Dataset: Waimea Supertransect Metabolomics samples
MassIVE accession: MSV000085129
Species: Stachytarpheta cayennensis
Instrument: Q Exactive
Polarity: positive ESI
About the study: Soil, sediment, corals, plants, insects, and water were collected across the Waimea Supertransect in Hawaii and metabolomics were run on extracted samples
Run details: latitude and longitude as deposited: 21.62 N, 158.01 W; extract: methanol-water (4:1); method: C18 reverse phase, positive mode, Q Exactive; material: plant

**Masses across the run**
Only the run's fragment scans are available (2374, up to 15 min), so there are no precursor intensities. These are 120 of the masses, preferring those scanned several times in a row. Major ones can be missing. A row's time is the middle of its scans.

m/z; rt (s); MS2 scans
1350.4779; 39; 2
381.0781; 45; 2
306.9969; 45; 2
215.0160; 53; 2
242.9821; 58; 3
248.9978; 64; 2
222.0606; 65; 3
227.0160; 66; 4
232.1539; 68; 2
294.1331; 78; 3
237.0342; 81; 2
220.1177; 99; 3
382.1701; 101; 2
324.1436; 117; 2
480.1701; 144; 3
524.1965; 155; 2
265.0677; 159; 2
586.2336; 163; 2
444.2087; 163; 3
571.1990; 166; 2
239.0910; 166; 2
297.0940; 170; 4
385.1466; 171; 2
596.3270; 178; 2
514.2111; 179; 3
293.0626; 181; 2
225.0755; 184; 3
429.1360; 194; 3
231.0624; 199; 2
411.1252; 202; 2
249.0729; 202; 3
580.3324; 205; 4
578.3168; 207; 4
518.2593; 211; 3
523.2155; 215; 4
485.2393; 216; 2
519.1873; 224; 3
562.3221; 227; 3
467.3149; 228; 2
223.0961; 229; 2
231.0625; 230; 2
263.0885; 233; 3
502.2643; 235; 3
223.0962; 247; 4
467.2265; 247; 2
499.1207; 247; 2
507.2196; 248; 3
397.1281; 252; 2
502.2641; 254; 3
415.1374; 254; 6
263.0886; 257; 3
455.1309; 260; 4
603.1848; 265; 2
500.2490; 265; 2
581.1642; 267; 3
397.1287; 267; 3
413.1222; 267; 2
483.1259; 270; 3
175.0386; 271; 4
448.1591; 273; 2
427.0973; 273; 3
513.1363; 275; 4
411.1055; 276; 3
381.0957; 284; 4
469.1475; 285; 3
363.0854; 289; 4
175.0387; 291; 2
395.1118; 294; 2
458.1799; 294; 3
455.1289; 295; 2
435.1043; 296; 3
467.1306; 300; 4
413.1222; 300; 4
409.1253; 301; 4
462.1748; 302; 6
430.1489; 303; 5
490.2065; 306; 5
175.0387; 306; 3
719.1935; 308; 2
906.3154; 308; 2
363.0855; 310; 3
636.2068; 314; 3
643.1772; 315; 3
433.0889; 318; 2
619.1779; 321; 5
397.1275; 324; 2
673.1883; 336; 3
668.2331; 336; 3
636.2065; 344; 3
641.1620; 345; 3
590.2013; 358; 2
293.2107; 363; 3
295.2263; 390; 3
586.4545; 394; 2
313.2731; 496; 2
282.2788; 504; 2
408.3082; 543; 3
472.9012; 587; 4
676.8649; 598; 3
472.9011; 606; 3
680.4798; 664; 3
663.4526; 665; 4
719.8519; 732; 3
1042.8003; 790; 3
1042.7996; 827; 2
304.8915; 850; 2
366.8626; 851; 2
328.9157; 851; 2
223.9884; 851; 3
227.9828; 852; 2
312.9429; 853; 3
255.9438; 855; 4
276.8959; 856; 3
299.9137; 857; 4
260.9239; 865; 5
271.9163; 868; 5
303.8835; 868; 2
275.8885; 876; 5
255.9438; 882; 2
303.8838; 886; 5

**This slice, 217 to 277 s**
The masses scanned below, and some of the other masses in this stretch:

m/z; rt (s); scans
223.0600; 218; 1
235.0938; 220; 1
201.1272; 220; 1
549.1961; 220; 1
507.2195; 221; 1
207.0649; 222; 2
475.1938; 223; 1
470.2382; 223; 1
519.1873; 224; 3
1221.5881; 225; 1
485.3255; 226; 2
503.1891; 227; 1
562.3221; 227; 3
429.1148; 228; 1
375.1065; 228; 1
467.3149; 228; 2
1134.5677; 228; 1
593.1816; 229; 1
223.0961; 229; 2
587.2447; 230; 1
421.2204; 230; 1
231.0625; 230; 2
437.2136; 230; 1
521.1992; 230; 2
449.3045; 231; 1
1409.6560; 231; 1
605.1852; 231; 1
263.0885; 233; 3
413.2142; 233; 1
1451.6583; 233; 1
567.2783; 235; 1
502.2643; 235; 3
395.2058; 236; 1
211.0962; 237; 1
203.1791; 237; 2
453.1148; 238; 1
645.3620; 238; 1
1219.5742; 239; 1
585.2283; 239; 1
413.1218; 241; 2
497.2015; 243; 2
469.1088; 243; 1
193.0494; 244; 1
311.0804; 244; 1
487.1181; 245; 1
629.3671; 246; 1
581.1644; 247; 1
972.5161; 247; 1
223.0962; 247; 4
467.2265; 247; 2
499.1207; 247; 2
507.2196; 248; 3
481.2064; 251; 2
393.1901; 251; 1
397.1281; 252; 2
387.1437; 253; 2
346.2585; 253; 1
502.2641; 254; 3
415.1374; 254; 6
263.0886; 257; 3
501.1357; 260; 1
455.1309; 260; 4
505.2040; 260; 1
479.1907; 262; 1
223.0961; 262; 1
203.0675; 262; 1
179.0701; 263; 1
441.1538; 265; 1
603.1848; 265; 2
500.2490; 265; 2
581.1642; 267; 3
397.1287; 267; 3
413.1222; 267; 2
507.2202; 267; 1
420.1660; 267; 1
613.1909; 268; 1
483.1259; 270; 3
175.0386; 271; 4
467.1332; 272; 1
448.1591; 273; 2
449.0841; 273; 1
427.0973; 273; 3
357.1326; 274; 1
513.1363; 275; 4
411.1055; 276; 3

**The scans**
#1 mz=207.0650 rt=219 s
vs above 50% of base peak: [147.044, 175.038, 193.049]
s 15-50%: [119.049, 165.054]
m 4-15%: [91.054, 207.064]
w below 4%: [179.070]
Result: Composition C11H11O4+; not identified further. Estimated probability 1.00.
Assigned peaks:
m/z 207.064 precursor
m/z 193.049 C10H9O4+
m/z 175.038 C10H7O3+
m/z 165.054 C9H9O3+
m/z 147.044 C9H7O2+
m/z 119.049 C8H7O+
m/z 91.054 C7H7+

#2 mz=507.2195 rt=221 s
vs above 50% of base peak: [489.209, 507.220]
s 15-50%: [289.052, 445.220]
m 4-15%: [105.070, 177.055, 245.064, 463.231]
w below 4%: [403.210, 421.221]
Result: Ion formula probably C24H36NaO10+. Another ion of the same compound would help confirm this. Estimated probability 0.86.
Assigned peaks:
m/z 507.220 precursor
m/z 489.209 C24H34NaO9+
m/z 463.231 C23H36NaO8+
m/z 445.220 C23H34NaO7+
m/z 403.210 C21H32NaO6+
m/z 289.052 C9H14NaO9+
m/z 245.064 C8H14NaO7+
m/z 177.055 C10H9O3+
m/z 105.070 C8H9+

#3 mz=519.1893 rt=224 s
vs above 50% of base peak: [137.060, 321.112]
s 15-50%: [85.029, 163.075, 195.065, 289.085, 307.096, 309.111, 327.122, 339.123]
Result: Fragments with one fitting formula: 85.029 C4H5O2+.

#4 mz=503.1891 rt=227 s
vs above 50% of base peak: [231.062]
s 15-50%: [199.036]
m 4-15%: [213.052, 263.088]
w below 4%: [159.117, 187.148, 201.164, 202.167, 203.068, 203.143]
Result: Ion formula probably C24H32NaO10+. Estimated probability 0.80.
Assigned peaks:
m/z 263.088 C12H16NaO5+
m/z 231.062 C11H12NaO4+
m/z 213.052 C11H10NaO3+
m/z 199.036 C10H8NaO3+

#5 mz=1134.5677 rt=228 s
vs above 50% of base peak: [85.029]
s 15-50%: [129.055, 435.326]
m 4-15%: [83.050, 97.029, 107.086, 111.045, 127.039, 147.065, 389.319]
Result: Likely formula C54H84O24 ([M+NH4]+, ion C54H88NO24+). Estimated probability 0.86.
Assigned peaks:
m/z 435.326 C30H43O2+
m/z 147.065 C6H11O4+
m/z 129.055 C6H9O3+
m/z 127.039 C6H7O3+
m/z 111.045 C6H7O2+
m/z 107.086 C8H11+
m/z 97.029 C5H5O2+
m/z 85.029 C4H5O2+
m/z 83.050 C5H7O+

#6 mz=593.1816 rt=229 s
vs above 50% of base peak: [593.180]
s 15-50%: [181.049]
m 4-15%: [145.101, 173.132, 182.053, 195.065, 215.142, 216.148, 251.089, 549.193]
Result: Precursor loses CO2 to 549.193. Fragments with one fitting formula: 173.132 C13H17+.

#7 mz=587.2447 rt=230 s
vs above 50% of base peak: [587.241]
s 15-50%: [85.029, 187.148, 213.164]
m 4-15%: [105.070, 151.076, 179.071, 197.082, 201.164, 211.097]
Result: Fragments with one fitting formula: 151.076 C9H11O2+, 105.070 C8H9+, 85.029 C4H5O2+.

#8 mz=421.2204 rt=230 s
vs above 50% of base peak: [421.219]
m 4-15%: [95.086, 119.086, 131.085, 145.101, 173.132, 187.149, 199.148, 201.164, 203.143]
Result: Ion formula probably C21H34NaO7+. Another ion of the same compound would help confirm this. Estimated probability 0.62.
Assigned peaks:
m/z 421.219 precursor
m/z 203.143 C14H19O+
m/z 201.164 C15H21+
m/z 199.148 C15H19+
m/z 187.149 C14H19+
m/z 173.132 C13H17+
m/z 145.101 C11H13+
m/z 131.085 C10H11+
m/z 119.086 C9H11+
m/z 95.086 C7H11+

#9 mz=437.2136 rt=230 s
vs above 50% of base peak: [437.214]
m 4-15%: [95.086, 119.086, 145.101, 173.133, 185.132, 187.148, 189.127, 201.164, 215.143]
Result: Likely formula C21H34O8 ([M+Na]+, ion C21H34NaO8+). This scan alone may not settle the call. Estimated probability 0.83.
Assigned peaks:
m/z 437.214 precursor
m/z 215.143 C15H19O+
m/z 201.164 C15H21+
m/z 189.127 C13H17O+
m/z 187.148 C14H19+
m/z 185.132 C14H17+
m/z 173.133 C13H17+
m/z 145.101 C11H13+
m/z 119.086 C9H11+
m/z 95.086 C7H11+

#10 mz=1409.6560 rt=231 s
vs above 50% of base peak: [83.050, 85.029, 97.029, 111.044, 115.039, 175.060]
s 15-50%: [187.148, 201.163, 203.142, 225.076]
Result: Fragments with one fitting formula: 115.039 C5H7O3+, 111.044 C6H7O2+, 97.029 C5H5O2+, 85.029 C4H5O2+, 83.050 C5H7O+.

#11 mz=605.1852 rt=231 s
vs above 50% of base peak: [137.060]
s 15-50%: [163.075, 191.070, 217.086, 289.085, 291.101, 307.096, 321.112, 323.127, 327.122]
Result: Likely formula C29H32O14 ([M+H]+, ion C29H33O14+). Estimated probability 0.82.
Assigned peaks:
m/z 323.127 C20H19O4+
m/z 321.112 C20H17O4+
m/z 307.096 C19H15O4+
m/z 291.101 C19H15O3+
m/z 217.086 C13H13O3+
m/z 191.070 C11H11O3+
m/z 163.075 C10H11O2+
m/z 137.060 C8H9O2+

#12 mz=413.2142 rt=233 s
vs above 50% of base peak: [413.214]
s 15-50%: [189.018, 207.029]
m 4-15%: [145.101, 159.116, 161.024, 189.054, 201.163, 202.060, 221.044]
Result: Fragments with one fitting formula: 145.101 C11H13+. Formula candidates: C19H34NaO8+ 0.26.

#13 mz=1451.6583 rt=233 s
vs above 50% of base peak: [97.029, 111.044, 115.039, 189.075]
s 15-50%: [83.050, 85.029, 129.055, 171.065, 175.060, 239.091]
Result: Fragments with one fitting formula: 129.055 C6H9O3+, 115.039 C5H7O3+, 111.044 C6H7O2+, 97.029 C5H5O2+, 85.029 C4H5O2+, 83.050 C5H7O+.

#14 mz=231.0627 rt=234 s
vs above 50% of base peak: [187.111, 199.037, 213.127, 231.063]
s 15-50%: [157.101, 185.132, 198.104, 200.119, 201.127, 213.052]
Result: Likely formula C11H12O4 ([M+Na]+, ion C11H12NaO4+).

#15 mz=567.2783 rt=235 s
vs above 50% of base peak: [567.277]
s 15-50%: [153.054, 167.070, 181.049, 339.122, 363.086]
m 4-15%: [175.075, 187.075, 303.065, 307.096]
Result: Likely formula C27H44O11 ([M+Na]+, ion C27H44NaO11+). Another ion of the same compound would help confirm this. Estimated probability 0.86.
Assigned peaks:
m/z 567.277 precursor
m/z 307.096 C19H15O4+
m/z 187.075 C12H11O2+
m/z 181.049 C9H9O4+
m/z 175.075 C11H11O2+
m/z 167.070 C9H11O3+
m/z 153.054 C8H9O3+

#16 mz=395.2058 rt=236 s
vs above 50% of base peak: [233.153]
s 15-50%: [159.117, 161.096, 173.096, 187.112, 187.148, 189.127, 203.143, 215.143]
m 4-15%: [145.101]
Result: Composition C21H31O7+; not identified further. Estimated probability 0.98.
Assigned peaks:
m/z 233.153 C15H21O2+
m/z 215.143 C15H19O+
m/z 203.143 C14H19O+
m/z 189.127 C13H17O+
m/z 187.148 C14H19+
m/z 187.112 C13H15O+
m/z 173.096 C12H13O+
m/z 161.096 C11H13O+
m/z 159.117 C12H15+
m/z 145.101 C11H13+

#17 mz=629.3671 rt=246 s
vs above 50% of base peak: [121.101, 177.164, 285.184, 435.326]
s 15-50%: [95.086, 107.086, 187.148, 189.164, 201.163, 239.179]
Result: Fragments with one fitting formula: 121.101 C9H13+, 107.086 C8H11+, 95.086 C7H11+.

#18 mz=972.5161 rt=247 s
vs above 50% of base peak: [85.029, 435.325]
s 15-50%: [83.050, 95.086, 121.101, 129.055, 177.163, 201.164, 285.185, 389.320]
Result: Likely formula C48H74O19 ([M+NH4]+, ion C48H78NO19+). Estimated probability 0.98.
Chance of each structure for C48H74O19 [M+NH4]+:
CC1OC(OC2C(OC3C(OC4CCC5(C)C(CCC6(C)C5CC=C5C7CC8(C)CC(OC8=O)C7(C)CCC56C)C4(C)CO)OC(C(=O)O)C(O)C3O)OC(CO)C(O)C2O)C(O)C(O)C1O: 32%
Dumortierinoside A, CC1OC(OC2C(OC3C(OC4CCC5(C)C(CCC6(C)C5CC=C5C7CC(C)(C)CC(O)C78CC(OC8=O)C56C)C4(C)C)OC(C(=O)O)C(O)C3O)OC(CO)C(O)C2O)C(O)C(O)C1O: 6%
CC1OC(OC2C(OC3C(OC4CCC5(C)C(CCC6(C)C5CC=C5C7CC(C)(C(=O)O)CC(=O)C7(C)CCC56C)C4(C)C)OC(C(=O)O)C(O)C3O)OC(CO)C(O)C2O)C(O)C(O)C1O: 6%
none of these: 56%
Assigned peaks:
m/z 435.325 C30H43O2+
m/z 389.320 C29H41+
m/z 285.185 C19H25O2+
m/z 201.164 C15H21+
m/z 177.163 C13H21+
m/z 129.055 C6H9O3+
m/z 121.101 C9H13+
m/z 95.086 C7H11+
m/z 85.029 C4H5O2+
m/z 83.050 C5H7O+

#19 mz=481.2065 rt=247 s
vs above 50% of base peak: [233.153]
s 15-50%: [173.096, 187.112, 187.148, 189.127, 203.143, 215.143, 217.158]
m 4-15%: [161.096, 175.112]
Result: Composition C24H33O10+; not identified further. Estimated probability 0.99. Class: Prenol lipids.
Assigned peaks:
m/z 233.153 C15H21O2+
m/z 217.158 C15H21O+
m/z 215.143 C15H19O+
m/z 203.143 C14H19O+
m/z 189.127 C13H17O+
m/z 187.148 C14H19+
m/z 187.112 C13H15O+
m/z 175.112 C12H15O+
m/z 173.096 C12H13O+
m/z 161.096 C11H13O+

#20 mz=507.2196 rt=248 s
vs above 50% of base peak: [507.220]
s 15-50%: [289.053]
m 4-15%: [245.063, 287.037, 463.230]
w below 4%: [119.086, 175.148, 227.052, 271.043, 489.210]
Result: Likely formula C24H36O10 ([M+Na]+, ion C24H36NaO10+). Estimated probability 0.97. Class: Prenol lipids.
Assigned peaks:
m/z 507.220 precursor
m/z 489.210 C24H34NaO9+
m/z 463.230 C23H36NaO8+
m/z 289.053 C9H14NaO9+
m/z 287.037 C9H12NaO9+
m/z 271.043 C9H12NaO8+
m/z 245.063 C8H14NaO7+
m/z 227.052 C8H12NaO6+
m/z 175.148 C13H19+
m/z 119.086 C9H11+

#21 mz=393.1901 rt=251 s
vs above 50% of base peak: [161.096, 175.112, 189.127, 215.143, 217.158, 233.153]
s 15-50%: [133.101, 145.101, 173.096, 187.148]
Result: Likely formula C21H28O7 ([M+H]+, ion C21H29O7+). Estimated probability 0.76.
Assigned peaks:
m/z 233.153 C15H21O2+
m/z 217.158 C15H21O+
m/z 215.143 C15H19O+
m/z 189.127 C13H17O+
m/z 187.148 C14H19+
m/z 175.112 C12H15O+
m/z 173.096 C12H13O+
m/z 161.096 C11H13O+
m/z 145.101 C11H13+
m/z 133.101 C10H13+

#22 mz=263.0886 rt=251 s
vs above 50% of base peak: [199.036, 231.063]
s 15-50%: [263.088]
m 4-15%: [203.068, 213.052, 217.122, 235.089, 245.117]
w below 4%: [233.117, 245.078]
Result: Composition C12H16NaO5+; not identified further. Another ion of the same compound would help confirm this. Estimated probability 0.95.
Assigned peaks:
m/z 263.088 precursor
m/z 231.063 C11H12NaO4+
m/z 203.068 C10H12NaO3+

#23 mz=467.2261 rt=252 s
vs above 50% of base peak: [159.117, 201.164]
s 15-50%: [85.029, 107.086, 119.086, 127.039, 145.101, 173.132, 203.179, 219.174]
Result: Composition C24H35O9+; not identified further. Estimated probability 0.99.
Assigned peaks:
m/z 219.174 C15H23O+
m/z 203.179 C15H23+
m/z 201.164 C15H21+
m/z 173.132 C13H17+
m/z 159.117 C12H15+
m/z 145.101 C11H13+
m/z 127.039 C6H7O3+
m/z 119.086 C9H11+
m/z 107.086 C8H11+
m/z 85.029 C4H5O2+

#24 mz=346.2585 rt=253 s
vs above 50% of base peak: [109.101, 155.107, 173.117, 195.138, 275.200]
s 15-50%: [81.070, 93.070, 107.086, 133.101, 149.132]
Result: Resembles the [M+NH4]+ spectrum of FA 18:1;O3 (m/z 348.2744); the precursor differs by -H2. Ion C18H36NO5+, neutral C18H32O5. The link is tentative.
Assigned peaks:
m/z 275.200 C18H27O2+
m/z 173.117 C9H17O3+
m/z 155.107 C9H15O2+
m/z 149.132 C11H17+
m/z 133.101 C10H13+
m/z 109.101 C8H13+
m/z 107.086 C8H11+

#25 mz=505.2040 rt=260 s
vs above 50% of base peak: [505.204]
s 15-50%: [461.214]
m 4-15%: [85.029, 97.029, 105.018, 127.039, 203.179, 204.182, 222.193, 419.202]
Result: Likely formula C24H34O10 ([M+Na]+, ion C24H34NaO10+). Estimated probability 0.97.
Assigned peaks:
m/z 505.204 precursor
m/z 461.214 C23H34NaO8+
m/z 203.179 C15H23+
m/z 127.039 C6H7O3+
m/z 105.018 C3H5O4+
m/z 97.029 C5H5O2+
m/z 85.029 C4H5O2+

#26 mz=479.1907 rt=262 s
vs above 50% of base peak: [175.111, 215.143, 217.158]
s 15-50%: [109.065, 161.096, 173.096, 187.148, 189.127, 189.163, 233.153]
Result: Ion formula probably C24H31O10+. Another ion of the same compound would help confirm this. Estimated probability 0.51.
Assigned peaks:
m/z 233.153 C15H21O2+
m/z 217.158 C15H21O+
m/z 215.143 C15H19O+
m/z 189.163 C14H21+
m/z 189.127 C13H17O+
m/z 187.148 C14H19+
m/z 175.111 C12H15O+
m/z 173.096 C12H13O+
m/z 161.096 C11H13O+
m/z 109.065 C7H9O+

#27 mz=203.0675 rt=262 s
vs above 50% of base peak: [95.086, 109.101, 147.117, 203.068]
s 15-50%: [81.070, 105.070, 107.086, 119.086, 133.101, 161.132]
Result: Composition C10H12NaO3+; not identified further. Estimated probability 0.96.
Assigned peaks:
m/z 203.068 precursor
m/z 119.086 C9H11+
m/z 107.086 C8H11+
m/z 105.070 C8H9+
m/z 95.086 C7H11+
m/z 81.070 C6H9+

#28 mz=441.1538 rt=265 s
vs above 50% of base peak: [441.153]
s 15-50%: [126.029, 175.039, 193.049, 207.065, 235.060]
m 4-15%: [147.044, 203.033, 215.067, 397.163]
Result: Ion formula probably C24H25O8+. Estimated probability 0.68.
Assigned peaks:
m/z 441.153 precursor
m/z 235.060 C12H11O5+
m/z 207.065 C11H11O4+
m/z 203.033 C11H7O4+
m/z 193.049 C10H9O4+
m/z 175.039 C10H7O3+
m/z 147.044 C9H7O2+

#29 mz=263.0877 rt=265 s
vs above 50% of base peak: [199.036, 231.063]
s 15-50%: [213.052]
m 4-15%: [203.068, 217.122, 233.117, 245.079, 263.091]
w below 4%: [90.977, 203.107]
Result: Precursor loses CH4O to 231.063. Formula candidates: C10H19N2O2S2+ 0.17.

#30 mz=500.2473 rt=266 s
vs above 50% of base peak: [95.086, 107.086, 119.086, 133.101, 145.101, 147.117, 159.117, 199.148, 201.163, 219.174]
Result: Likely formula C24H34O10 ([M+NH4]+, ion C24H38NO10+). Estimated probability 0.97. Class: Prenol lipids.
Assigned peaks:
m/z 219.174 C15H23O+
m/z 201.163 C15H21+
m/z 199.148 C15H19+
m/z 159.117 C12H15+
m/z 147.117 C11H15+
m/z 145.101 C11H13+
m/z 133.101 C10H13+
m/z 119.086 C9H11+
m/z 107.086 C8H11+
m/z 95.086 C7H11+

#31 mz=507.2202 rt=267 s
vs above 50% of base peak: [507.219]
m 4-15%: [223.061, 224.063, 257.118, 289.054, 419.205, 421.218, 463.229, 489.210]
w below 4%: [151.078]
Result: Likely formula C24H36O10 ([M+Na]+, ion C24H36NaO10+). This scan alone may not settle the call. Estimated probability 0.77.
Assigned peaks:
m/z 507.219 precursor
m/z 489.210 C24H34NaO9+
m/z 419.205 C21H32NaO7+
m/z 289.054 C9H14NaO9+
m/z 257.118 C16H17O3+
m/z 223.061 C11H11O5+

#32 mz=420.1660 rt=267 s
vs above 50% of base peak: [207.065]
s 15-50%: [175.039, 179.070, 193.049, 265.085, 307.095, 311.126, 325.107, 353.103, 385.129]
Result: Likely formula C21H22O8 ([M+NH4]+, ion C21H26NO8+). Estimated probability 0.98.
Assigned peaks:
m/z 385.129 C21H21O7+
m/z 353.103 C20H17O6+
m/z 325.107 C19H17O5+
m/z 207.065 C11H11O4+
m/z 193.049 C10H9O4+
m/z 179.070 C10H11O3+
m/z 175.039 C10H7O3+

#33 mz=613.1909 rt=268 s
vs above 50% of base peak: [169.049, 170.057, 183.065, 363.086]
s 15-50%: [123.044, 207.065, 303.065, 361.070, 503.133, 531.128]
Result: Likely formula C31H32O13 ([M+H]+, ion C31H33O13+). Estimated probability 0.86.
Assigned peaks:
m/z 531.128 C29H23O10+
m/z 503.133 C28H23O9+
m/z 363.086 C21H15O6+
m/z 361.070 C21H13O6+
m/z 303.065 C19H11O4+
m/z 207.065 C11H11O4+
m/z 183.065 C9H11O4+
m/z 170.057 C8H10O4+•
m/z 169.049 C8H9O4+
m/z 123.044 C7H7O2+

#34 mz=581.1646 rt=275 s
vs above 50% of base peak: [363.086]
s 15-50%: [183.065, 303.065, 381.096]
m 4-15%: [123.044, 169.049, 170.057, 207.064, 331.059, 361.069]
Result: Ion formula probably C30H29O12+. Estimated probability 0.74.
Assigned peaks:
m/z 363.086 C21H15O6+
m/z 331.059 C20H11O5+
m/z 303.065 C19H11O4+
m/z 207.064 C11H11O4+
m/z 183.065 C9H11O4+
m/z 169.049 C8H9O4+
m/z 123.044 C7H7O2+

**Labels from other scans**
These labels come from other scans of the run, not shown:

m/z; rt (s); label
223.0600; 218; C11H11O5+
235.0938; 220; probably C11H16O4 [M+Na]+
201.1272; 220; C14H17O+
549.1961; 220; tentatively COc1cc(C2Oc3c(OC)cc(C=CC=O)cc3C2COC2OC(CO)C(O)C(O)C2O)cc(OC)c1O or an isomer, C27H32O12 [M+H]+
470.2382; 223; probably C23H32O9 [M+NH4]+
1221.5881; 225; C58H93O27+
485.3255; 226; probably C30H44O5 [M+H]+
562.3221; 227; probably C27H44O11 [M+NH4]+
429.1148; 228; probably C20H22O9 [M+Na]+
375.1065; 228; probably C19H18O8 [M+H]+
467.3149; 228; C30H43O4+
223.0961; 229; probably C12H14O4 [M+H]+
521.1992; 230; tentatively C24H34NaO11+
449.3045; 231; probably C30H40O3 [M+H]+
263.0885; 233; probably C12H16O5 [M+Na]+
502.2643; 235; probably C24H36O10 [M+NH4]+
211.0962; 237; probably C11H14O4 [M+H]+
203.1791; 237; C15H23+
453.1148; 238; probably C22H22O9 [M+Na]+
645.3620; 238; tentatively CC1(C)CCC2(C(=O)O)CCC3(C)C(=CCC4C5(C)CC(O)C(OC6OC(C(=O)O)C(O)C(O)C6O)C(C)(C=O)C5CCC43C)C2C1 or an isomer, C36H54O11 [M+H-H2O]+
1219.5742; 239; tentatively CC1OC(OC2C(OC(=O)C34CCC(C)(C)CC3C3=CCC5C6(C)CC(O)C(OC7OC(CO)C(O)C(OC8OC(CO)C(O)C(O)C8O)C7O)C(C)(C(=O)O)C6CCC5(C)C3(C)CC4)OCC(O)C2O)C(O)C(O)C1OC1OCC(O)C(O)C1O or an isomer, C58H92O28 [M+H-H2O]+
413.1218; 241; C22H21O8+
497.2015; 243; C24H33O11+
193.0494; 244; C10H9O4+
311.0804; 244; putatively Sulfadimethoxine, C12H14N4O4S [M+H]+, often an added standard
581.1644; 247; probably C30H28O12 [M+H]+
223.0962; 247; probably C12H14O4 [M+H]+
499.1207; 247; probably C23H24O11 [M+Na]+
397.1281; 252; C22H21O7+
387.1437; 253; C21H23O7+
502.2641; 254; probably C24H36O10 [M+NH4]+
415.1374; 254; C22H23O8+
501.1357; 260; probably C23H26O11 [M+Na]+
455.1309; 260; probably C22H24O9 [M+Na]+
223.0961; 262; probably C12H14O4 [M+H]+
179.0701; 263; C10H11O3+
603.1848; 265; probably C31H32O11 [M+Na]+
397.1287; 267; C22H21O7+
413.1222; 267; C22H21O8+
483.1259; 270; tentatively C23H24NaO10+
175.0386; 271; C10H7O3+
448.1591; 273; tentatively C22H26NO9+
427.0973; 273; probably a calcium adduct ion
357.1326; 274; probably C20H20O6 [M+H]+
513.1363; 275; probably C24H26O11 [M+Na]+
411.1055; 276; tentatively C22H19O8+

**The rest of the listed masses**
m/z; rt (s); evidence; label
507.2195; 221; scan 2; tentatively C24H36NaO10+
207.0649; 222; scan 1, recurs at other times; C11H11O4+ (perhaps background, or a peak's tail)
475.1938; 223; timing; probably [M+Na]+ of the molecule that gives 470.2382 (C23H32O9)
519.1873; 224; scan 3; unknown
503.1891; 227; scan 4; tentatively C24H32NaO10+
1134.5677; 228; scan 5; probably C54H84O24 [M+NH4]+
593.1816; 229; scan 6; unknown
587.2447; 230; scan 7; unknown
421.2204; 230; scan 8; tentatively C21H34NaO7+
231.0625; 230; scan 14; probably C11H12O4 [M+Na]+
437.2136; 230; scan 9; probably C21H34O8 [M+Na]+
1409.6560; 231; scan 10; unknown
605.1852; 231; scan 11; probably C29H32O14 [M+H]+
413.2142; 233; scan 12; unknown
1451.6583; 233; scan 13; unknown
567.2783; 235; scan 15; probably C27H44O11 [M+Na]+
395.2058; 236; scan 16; C21H31O7+
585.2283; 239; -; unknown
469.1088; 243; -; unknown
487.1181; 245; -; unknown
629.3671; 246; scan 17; unknown
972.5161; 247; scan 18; probably C48H74O19 [M+NH4]+
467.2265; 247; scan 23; C24H35O9+
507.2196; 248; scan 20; probably C24H36O10 [M+Na]+
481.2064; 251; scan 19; C24H33O10+
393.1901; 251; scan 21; probably C21H28O7 [M+H]+
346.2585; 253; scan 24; probably C18H32O5 [M+NH4]+
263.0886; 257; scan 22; probably C12H16NaO5+
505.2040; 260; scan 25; probably C24H34O10 [M+Na]+
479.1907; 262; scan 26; tentatively C24H31O10+
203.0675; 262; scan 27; C10H12NaO3+
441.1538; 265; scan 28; tentatively C24H25O8+
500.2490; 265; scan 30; probably C24H34O10 [M+NH4]+
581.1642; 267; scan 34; tentatively C30H29O12+
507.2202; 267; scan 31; probably C24H36O10 [M+Na]+
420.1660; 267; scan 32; probably C21H22O8 [M+NH4]+
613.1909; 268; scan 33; probably C31H32O13 [M+H]+
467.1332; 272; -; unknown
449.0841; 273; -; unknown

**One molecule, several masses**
- At 223 s, 2 masses probably come from one molecule, C23H32O9: 470.2382 [M+NH4]+ and 475.1938 [M+Na]+.